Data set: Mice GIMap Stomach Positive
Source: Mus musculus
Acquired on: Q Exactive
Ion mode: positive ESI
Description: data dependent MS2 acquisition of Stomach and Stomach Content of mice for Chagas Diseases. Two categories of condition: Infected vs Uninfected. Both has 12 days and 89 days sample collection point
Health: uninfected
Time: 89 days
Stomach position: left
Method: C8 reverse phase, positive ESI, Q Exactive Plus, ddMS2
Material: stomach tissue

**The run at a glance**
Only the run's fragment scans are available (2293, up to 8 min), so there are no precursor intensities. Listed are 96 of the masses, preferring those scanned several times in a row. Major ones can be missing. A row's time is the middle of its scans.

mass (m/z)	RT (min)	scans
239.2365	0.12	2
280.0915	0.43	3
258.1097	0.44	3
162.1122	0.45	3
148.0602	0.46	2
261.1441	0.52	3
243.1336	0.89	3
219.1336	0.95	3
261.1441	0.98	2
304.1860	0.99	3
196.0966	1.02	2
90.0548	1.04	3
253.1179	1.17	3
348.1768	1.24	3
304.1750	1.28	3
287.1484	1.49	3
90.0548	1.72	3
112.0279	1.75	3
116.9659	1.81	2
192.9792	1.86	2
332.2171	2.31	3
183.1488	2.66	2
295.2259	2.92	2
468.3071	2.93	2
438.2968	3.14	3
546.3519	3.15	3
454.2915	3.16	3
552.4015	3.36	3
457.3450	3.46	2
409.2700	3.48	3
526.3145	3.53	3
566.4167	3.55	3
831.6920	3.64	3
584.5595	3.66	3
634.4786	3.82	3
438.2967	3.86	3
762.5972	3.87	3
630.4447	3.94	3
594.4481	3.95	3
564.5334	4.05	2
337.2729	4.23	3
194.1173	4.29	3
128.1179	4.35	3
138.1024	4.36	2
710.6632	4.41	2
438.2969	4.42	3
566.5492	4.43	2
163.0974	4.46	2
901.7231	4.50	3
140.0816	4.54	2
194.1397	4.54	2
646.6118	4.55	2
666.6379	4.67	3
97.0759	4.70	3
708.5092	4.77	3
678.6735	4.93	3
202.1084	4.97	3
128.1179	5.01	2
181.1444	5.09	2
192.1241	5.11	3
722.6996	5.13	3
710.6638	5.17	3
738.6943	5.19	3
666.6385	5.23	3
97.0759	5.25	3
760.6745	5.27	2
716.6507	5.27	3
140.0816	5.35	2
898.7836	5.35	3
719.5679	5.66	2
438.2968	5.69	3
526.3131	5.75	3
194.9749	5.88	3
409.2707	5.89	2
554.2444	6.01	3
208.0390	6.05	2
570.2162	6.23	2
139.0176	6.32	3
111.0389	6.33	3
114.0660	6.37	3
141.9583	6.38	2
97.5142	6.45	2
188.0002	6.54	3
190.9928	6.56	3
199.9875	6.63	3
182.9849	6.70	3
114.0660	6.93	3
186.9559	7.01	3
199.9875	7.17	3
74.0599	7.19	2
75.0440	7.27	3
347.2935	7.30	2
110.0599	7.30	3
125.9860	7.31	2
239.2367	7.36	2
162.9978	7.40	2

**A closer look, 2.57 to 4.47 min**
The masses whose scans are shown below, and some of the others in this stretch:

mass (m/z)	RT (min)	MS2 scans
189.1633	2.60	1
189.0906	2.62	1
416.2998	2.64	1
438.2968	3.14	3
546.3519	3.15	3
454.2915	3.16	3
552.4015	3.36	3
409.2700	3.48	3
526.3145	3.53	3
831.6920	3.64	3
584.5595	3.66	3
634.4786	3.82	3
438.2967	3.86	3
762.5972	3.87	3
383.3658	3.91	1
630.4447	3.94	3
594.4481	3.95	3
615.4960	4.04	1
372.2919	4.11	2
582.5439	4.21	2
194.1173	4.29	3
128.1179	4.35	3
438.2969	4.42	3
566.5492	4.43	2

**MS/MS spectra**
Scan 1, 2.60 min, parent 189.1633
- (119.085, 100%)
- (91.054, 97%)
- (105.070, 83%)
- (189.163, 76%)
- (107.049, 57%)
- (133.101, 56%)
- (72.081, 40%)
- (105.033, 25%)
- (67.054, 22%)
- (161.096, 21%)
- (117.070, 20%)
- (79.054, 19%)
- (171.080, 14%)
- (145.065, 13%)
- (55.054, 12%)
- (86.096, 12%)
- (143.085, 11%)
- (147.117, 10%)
Neutral losses: C3H6 to 147.117, C4H8 to 133.101. Small ions: 147.117 C11H15+, 133.101 C10H13+, 119.085 C9H11+, 117.070 C9H9+, 105.070 C8H9+, 91.054 C7H7+, 79.054 C6H7+, 67.054 C5H7+, 55.054 C4H7+. Commonly read as 91.054 (benzyl or tropylium), though other structures fit.

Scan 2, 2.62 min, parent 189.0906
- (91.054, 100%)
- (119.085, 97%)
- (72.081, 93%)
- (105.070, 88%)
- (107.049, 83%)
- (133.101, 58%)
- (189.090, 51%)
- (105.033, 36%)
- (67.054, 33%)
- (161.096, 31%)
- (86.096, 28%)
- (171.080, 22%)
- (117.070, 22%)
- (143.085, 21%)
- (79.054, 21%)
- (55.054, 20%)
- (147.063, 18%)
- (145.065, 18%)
Neutral losses: H2O to 171.080, CO to 161.096, CH2O2 to 143.085. Small ions: 143.085 C11H11+, 133.101 C10H13+, 119.085 C9H11+, 117.070 C9H9+, 107.049 C7H7O+, 105.070 C8H9+, 91.054 C7H7+, 86.096 C5H12N+, 79.054 C6H7+, 72.081 C4H10N+, 67.054 C5H7+, 55.054 C4H7+. Commonly read as 91.054 (benzyl or tropylium), 86.096 (leucine or isoleucine immonium), though other structures fit.

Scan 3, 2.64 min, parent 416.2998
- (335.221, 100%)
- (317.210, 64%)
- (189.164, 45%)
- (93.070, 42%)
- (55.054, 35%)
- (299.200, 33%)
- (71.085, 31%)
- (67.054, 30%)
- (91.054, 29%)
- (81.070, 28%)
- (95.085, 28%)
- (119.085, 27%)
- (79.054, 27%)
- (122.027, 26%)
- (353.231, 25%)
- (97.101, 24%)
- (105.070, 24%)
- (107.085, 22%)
Tentatively the lipid CAR 15:1;O2 (C22H41NO6, [M+H]+). This scan alone may not settle the call. Confidence 0.55.
Peaks: 353.231 C20H33O5+; 335.221 C20H31O4+; 317.210 C20H29O3+; 299.200 C20H27O2+; 189.164 C14H21+; 119.085 C9H11+; 107.085 C8H11+; 105.070 C8H9+; 97.101 C7H13+; 95.085 C7H11+; 93.070 C7H9+; 91.054 C7H7+; 81.070 C6H9+; 79.054 C6H7+; 71.085 C5H11+; 67.054 C5H7+; 55.054 C4H7+

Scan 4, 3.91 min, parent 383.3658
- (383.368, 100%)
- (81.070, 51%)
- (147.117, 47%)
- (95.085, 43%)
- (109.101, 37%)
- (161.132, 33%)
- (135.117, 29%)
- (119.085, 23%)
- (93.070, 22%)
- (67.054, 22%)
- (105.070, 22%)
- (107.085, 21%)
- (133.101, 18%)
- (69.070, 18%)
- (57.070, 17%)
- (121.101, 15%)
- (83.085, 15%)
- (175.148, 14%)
Ion formula C28H47+; adduct and structure open. Confidence 1.00.
Candidates, with the chance of each: Campesterol, CC(C)C(C)CCC(C)C1CCC2C3CC=C4CC(O)CCC4(C)C3CCC12C as [M+H-H2O]+ 0.26; 6alpha-hydroxycampestanol, CC(C)C(C)CCC(C)C1CCC2C3CC(O)C4CC(O)CCC4(C)C3CCC12C as [M+H-2H2O]+ 0.04; something else 0.70
Peaks: 383.368 C28H47+ precursor; 175.148 C13H19+; 161.132 C12H17+; 147.117 C11H15+; 135.117 C10H15+; 133.101 C10H13+; 121.101 C9H13+; 119.085 C9H11+; 109.101 C8H13+; 107.085 C8H11+; 105.070 C8H9+; 95.085 C7H11+; 93.070 C7H9+; 83.085 C6H11+; 81.070 C6H9+; 69.070 C5H9+; 67.054 C5H7+; 57.070 C4H9+

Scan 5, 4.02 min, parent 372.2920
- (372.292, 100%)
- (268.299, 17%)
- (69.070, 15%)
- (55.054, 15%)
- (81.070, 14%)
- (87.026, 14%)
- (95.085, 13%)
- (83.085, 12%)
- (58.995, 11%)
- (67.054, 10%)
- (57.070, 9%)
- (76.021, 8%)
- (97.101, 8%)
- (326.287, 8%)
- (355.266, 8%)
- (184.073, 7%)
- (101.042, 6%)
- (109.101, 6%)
Formula only (level 4): C21H41NO2S, [M+H]+.
Peaks: 372.292 C21H42NO2S+ precursor; 355.266 C21H39O2S+; 326.287 C20H40NS+; 268.299 C18H38N+; 109.101 C8H13+; 101.042 C5H9S+; 97.101 C7H13+; 95.085 C7H11+; 87.026 C4H7S+; 83.085 C6H11+; 81.070 C6H9+; 76.021 C2H6NS+; 69.070 C5H9+; 67.054 C5H7+; 58.995 C2H3S+; 57.070 C4H9+; 55.054 C4H7+

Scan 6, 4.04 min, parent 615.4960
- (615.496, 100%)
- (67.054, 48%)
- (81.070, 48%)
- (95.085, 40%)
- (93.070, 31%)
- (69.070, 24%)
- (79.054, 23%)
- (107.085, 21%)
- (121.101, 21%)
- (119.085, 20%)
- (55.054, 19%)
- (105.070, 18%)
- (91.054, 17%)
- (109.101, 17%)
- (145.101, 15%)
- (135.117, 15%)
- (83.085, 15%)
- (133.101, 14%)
Likely formula C39H66O5 ([M+H]+, ion C39H67O5+). Confidence 0.95.
Peaks: 615.496 C39H67O5+ precursor; 145.101 C11H13+; 135.117 C10H15+; 133.101 C10H13+; 121.101 C9H13+; 119.085 C9H11+; 109.101 C8H13+; 107.085 C8H11+; 105.070 C8H9+; 95.085 C7H11+; 93.070 C7H9+; 91.054 C7H7+; 83.085 C6H11+; 81.070 C6H9+; 79.054 C6H7+; 69.070 C5H9+; 67.054 C5H7+; 55.054 C4H7+

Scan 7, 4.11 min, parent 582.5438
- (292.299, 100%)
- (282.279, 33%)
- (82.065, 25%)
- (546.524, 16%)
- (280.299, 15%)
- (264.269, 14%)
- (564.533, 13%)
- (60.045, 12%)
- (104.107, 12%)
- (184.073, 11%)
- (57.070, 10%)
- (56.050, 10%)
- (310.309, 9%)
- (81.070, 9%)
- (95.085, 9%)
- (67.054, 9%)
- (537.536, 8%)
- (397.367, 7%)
Lipid Cer 36:1;O3 (C36H71NO4, [M+H]+); chains and positions are not fixed. Confidence 0.95.
Peaks: 564.533 C36H70NO3+; 546.524 C36H68NO2+; 397.367 C25H49O3+; 310.309 C20H40NO+; 292.299 C20H38N+; 282.279 C18H36NO+; 280.299 C19H38N+; 264.269 C18H34N+; 104.107 C5H14NO+; 95.085 C7H11+; 82.065 C5H8N+; 81.070 C6H9+; 67.054 C5H7+; 60.045 C2H6NO+; 57.070 C4H9+; 56.050 C3H6N+

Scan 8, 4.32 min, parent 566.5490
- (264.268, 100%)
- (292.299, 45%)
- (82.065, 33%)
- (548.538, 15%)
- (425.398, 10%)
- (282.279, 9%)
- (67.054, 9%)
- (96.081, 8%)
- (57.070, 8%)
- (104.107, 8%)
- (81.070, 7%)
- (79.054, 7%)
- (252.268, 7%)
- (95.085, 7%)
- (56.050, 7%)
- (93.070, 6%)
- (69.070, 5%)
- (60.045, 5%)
[M+H]+ of Cer 36:1;O2, C36H71NO3 (rule-based lipid annotation). Sum composition; the individual chains are not resolved.
Peaks: 548.538 C36H70NO2+; 425.398 C27H53O3+; 292.299 C20H38N+; 282.279 C18H36NO+; 264.268 C18H34N+; 252.268 C17H34N+; 96.081 C6H10N+; 95.085 C7H11+; 93.070 C7H9+; 82.065 C5H8N+; 81.070 C6H9+; 79.054 C6H7+; 69.070 C5H9+; 67.054 C5H7+; 60.045 C2H6NO+; 57.070 C4H9+; 56.050 C3H6N+

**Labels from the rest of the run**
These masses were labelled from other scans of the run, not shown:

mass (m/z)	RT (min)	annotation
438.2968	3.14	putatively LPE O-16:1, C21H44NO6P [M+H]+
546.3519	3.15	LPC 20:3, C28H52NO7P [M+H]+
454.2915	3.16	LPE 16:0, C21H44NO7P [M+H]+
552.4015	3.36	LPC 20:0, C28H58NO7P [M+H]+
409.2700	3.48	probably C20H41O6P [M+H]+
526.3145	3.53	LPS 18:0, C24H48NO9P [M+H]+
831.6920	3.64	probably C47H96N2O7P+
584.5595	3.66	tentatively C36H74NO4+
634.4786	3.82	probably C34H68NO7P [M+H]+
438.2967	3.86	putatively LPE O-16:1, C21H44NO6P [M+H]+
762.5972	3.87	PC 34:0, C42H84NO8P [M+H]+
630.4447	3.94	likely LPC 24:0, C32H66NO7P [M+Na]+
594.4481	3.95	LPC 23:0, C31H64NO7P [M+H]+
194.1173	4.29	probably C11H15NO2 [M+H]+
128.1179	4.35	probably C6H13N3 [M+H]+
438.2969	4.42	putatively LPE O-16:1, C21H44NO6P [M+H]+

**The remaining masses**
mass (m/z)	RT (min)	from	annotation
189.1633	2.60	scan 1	unknown
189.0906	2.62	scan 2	unknown
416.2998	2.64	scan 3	tentatively CAR 15:1;O2, C22H41NO6 [M+H]+
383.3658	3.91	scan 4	C28H47+
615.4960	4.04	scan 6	probably C39H66O5 [M+H]+
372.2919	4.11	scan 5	probably C21H41NO2S [M+H]+
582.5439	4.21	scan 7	Cer 36:1;O3, C36H71NO4 [M+H]+
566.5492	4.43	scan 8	Cer 36:1;O2, C36H71NO3 [M+H]+